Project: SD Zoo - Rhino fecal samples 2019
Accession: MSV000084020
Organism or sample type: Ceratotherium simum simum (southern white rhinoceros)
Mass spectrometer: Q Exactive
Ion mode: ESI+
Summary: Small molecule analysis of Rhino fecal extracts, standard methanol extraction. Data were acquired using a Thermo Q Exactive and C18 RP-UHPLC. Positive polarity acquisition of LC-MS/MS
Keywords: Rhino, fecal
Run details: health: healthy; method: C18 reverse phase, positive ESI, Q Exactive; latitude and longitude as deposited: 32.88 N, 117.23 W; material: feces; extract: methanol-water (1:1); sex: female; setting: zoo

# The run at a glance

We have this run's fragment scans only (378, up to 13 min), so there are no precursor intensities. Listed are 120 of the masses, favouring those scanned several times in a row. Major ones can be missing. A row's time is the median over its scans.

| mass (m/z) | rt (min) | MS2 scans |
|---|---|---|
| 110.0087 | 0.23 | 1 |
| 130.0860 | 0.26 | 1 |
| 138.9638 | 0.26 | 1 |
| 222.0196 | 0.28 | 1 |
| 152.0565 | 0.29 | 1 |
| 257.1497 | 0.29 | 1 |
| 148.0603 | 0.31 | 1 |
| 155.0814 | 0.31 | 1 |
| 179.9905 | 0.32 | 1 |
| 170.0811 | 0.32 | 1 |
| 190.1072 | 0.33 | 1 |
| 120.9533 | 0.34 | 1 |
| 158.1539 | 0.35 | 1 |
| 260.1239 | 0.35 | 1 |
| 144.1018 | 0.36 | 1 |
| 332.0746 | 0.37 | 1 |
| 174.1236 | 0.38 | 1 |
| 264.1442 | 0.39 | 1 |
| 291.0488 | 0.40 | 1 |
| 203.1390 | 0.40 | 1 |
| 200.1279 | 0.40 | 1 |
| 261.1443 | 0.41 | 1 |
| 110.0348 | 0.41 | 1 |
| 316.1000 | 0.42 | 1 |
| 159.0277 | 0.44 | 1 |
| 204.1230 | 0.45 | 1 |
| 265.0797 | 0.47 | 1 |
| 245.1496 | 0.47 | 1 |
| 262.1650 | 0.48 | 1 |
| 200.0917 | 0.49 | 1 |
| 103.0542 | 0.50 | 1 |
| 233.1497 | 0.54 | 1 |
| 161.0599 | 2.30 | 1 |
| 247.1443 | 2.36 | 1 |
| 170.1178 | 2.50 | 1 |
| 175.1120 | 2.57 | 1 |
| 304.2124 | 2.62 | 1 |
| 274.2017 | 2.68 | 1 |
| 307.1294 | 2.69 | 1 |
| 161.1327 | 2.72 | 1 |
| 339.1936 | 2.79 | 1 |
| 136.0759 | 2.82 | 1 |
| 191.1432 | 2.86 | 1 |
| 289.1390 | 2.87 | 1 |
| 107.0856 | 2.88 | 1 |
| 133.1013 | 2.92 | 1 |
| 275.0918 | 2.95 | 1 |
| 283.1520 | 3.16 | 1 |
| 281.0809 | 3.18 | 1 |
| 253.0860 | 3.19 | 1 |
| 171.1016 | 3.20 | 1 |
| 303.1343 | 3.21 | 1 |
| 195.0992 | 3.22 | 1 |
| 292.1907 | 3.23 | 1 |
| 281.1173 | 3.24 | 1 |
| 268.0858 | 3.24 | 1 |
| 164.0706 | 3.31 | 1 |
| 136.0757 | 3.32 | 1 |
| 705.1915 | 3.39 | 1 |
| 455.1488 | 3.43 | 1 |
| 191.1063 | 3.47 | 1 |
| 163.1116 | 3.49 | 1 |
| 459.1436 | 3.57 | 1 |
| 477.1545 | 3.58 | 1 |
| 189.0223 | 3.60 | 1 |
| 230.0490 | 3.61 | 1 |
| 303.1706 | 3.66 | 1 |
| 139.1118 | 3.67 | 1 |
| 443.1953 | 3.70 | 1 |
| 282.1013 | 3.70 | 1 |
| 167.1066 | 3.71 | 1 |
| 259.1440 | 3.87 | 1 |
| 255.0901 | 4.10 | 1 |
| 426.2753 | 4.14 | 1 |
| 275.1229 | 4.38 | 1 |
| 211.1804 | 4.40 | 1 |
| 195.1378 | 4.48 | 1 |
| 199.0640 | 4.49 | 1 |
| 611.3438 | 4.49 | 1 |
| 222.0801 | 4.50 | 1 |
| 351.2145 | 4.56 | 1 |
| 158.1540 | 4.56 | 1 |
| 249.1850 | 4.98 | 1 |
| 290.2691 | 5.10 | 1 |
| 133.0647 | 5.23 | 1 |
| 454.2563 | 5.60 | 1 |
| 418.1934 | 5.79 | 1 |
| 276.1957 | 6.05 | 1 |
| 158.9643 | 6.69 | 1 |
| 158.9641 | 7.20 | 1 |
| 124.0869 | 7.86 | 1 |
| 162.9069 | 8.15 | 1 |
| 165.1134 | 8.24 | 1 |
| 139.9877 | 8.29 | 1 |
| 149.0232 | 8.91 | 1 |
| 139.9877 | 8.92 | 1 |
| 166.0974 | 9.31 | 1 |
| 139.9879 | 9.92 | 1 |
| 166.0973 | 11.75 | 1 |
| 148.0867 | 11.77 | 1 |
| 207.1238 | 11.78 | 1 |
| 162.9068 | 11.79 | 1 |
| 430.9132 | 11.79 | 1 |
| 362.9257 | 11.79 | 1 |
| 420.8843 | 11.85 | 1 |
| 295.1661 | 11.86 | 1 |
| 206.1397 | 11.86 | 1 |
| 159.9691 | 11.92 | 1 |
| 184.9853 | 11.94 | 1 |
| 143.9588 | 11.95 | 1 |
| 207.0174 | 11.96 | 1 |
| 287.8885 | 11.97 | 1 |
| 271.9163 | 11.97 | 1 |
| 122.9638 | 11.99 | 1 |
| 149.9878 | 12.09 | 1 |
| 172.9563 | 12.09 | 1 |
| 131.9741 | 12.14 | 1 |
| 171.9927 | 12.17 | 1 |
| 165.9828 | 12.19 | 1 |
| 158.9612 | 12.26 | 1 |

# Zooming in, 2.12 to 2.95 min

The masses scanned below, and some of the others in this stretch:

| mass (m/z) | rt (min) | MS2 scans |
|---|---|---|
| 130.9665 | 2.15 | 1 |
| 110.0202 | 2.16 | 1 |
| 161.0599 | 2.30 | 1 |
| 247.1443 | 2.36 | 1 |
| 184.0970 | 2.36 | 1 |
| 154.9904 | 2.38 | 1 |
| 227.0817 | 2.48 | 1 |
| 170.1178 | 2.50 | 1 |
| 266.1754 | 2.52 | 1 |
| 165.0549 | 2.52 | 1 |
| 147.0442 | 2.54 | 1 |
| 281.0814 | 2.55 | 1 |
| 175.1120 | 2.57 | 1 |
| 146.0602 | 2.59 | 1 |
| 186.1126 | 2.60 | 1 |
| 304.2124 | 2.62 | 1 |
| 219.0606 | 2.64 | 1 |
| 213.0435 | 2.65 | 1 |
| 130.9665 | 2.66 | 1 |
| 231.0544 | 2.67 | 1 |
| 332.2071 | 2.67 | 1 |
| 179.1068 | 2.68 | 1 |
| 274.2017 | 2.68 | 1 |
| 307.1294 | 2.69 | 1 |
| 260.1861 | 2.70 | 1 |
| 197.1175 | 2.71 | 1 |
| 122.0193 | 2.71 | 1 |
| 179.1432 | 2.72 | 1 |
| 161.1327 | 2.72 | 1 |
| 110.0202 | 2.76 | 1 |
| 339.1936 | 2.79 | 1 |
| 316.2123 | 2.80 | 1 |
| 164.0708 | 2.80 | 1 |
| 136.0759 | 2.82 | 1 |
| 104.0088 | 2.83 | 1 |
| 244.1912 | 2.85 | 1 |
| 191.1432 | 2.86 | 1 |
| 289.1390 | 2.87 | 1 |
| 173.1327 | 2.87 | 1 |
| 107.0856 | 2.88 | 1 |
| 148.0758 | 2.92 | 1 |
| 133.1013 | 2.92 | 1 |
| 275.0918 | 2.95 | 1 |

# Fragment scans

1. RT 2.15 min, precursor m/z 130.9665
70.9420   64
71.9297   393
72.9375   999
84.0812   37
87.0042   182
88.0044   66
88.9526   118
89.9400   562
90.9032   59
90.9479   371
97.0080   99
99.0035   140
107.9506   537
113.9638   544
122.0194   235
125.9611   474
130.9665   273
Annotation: Reads as inorganic or metal-containing ion.

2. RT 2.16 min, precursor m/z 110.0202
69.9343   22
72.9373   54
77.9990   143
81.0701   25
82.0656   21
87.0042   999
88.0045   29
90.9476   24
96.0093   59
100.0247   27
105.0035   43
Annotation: Reads as inorganic or metal-containing ion. A better scan would help confirm this.

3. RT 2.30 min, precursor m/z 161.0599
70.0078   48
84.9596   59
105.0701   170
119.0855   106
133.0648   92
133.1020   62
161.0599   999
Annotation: Ion formula C10H9O2+; adduct and structure open.

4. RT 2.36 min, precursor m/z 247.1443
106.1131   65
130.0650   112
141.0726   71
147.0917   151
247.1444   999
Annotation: Ion formula probably C14H19N2O2+.
Annotated peaks:
- 247.1444 C14H19N2O2+ (precursor)
- 147.0917 C9H11N2+
- 130.0650 C9H8N+

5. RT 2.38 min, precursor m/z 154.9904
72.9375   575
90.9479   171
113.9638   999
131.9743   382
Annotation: Reads as inorganic or metal-containing ion.

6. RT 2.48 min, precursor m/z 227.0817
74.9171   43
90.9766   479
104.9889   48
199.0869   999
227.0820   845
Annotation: Ion formula probably C13H11N2O2+.
Annotated peaks:
- 227.0820 C13H11N2O2+ (precursor)
- 199.0869 C12H11N2O+

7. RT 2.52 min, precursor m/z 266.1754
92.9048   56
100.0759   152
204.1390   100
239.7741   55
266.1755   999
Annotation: Likely formula C15H23NO3 ([M+H]+, ion C15H24NO3+). A better scan would help confirm this.
Annotated peaks:
- 266.1755 C15H24NO3+ (precursor)
- 204.1390 C13H18NO+
- 100.0759 C5H10NO+

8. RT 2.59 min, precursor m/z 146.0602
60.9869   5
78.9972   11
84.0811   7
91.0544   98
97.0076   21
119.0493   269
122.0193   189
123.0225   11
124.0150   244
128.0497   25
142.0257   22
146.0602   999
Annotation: Ion formula C9H8NO+; adduct and structure open.

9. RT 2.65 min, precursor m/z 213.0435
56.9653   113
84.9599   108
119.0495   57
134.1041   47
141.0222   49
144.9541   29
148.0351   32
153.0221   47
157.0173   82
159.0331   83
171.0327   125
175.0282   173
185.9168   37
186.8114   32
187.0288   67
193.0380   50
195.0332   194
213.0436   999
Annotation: Likely calcium adduct ion: CaC8H13O4+.

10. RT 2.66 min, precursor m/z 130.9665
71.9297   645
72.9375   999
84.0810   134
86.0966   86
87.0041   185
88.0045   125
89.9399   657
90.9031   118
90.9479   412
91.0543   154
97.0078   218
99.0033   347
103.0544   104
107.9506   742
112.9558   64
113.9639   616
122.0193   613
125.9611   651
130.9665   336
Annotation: Likely iron adduct ion: FeC2H5NO2+.

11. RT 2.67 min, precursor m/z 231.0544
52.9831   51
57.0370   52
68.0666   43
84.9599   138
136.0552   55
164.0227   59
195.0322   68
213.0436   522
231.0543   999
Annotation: Likely calcium adduct ion: CaC8H15O5+.

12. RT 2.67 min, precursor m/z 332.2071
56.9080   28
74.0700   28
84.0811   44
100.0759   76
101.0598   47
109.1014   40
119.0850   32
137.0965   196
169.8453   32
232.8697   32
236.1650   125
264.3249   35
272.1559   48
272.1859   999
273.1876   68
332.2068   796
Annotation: Likely formula C16H29NO6 ([M+H]+, ion C16H30NO6+).
Annotated peaks:
- 332.2068 C16H30NO6+ (precursor)
- 272.1859 C14H26NO4+
- 236.1650 C14H22NO2+
- 137.0965 C9H13O+
- 109.1014 C8H13+
- 101.0598 C5H9O2+
- 100.0759 C5H10NO+
- 84.0811 C5H10N+

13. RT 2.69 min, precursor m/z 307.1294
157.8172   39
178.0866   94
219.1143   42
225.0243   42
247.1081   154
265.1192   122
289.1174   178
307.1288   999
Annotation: Likely formula C15H18N2O5 ([M+H]+, ion C15H19N2O5+).
Annotated peaks:
- 307.1288 C15H19N2O5+ (precursor)
- 265.1192 C13H17N2O4+
- 247.1081 C13H15N2O3+
- 178.0866 C10H12NO2+

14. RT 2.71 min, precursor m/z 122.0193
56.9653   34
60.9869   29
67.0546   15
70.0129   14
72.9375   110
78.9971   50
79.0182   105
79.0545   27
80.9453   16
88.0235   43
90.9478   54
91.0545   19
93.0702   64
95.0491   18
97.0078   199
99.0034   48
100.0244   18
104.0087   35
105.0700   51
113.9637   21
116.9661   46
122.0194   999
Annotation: Mass differences fit H2O to 104.0087.

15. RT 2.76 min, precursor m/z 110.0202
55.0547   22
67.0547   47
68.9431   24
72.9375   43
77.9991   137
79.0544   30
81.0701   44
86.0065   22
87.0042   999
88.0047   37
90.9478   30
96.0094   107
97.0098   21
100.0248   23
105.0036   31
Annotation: Reads as inorganic or metal-containing ion. A better scan would help confirm this.

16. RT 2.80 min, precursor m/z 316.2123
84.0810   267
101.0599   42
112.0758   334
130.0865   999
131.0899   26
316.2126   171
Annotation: Likely formula C16H29NO5 ([M+H]+, ion C16H30NO5+).
Annotated peaks:
- 316.2126 C16H30NO5+ (precursor)
- 130.0865 C6H12NO2+
- 112.0758 C6H10NO+
- 101.0599 C5H9O2+
- 84.0810 C5H10N+

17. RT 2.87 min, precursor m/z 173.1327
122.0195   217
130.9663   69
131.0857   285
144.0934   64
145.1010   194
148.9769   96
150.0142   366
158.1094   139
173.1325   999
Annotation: Ion formula probably C13H17+. A better scan would help confirm this.

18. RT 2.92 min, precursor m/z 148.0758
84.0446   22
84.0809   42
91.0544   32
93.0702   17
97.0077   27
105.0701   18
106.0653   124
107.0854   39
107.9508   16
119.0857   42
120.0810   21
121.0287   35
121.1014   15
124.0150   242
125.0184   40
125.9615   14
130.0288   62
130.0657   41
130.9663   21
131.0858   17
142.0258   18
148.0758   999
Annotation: Ion formula C9H10NO+; adduct and structure open.

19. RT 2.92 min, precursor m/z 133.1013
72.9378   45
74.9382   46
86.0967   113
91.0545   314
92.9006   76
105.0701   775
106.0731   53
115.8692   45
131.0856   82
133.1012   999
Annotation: Mass differences fit C2H4 to 105.0701, C3H6 to 91.0545. Fragments with one fitting formula: 131.0856 C10H11+, 105.0701 C8H9+, 91.0545 C7H7+.

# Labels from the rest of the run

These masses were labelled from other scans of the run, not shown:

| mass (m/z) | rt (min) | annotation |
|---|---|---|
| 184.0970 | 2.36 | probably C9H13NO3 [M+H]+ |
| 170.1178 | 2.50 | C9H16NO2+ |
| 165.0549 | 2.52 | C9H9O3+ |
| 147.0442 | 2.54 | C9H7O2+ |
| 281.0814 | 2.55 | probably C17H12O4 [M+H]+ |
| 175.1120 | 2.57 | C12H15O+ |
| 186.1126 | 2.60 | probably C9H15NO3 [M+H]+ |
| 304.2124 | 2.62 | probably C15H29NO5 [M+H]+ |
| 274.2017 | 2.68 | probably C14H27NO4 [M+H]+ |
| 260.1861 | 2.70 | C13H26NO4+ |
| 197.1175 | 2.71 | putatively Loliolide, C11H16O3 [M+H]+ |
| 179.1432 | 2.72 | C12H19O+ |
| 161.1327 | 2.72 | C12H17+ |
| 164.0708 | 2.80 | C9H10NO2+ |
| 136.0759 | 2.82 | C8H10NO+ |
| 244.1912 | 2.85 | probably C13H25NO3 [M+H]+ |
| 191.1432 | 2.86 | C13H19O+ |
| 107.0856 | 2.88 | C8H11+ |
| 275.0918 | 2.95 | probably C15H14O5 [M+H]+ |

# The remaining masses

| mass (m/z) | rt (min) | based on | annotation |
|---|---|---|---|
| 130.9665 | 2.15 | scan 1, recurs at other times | probably an inorganic or metal-containing ion (perhaps background, or a peak's tail) |
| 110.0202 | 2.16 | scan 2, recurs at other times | probably an inorganic or metal-containing ion (perhaps background, or a peak's tail) |
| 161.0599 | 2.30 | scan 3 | probably C10H9O2+ |
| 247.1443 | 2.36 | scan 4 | tentatively C14H19N2O2+ |
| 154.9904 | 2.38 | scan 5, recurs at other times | probably an inorganic or metal-containing ion (perhaps background, or a peak's tail) |
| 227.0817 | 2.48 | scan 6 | tentatively C13H11N2O2+ |
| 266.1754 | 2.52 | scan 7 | probably C15H23NO3 [M+H]+ |
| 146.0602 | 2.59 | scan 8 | probably C9H8NO+ |
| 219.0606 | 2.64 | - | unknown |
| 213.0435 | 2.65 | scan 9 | probably a calcium adduct ion |
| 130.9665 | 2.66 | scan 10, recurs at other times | probably an iron adduct ion (perhaps background, or a peak's tail) |
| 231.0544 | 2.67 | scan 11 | probably a calcium adduct ion |
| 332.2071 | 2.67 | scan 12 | probably C16H29NO6 [M+H]+ |
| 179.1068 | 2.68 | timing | probably [M+H-H2O]+ of the molecule that gives 197.1175 (putatively Loliolide) |
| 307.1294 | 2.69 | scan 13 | probably C15H18N2O5 [M+H]+ |
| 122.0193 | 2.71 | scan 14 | unknown |
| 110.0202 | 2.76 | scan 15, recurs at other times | probably an inorganic or metal-containing ion (perhaps background, or a peak's tail) |
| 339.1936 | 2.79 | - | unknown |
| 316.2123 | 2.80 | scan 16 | probably C16H29NO5 [M+H]+ |
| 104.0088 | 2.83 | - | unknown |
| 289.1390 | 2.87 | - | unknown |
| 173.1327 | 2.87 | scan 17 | tentatively C13H17+ |
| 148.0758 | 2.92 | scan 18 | probably C9H10NO+ |
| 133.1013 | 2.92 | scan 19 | unknown |

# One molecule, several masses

- At 2.71 min, 2 masses probably come from one molecule, putatively Loliolide (C11H16O3): 197.1175 [M+H]+ and 179.1068 [M+H-H2O]+.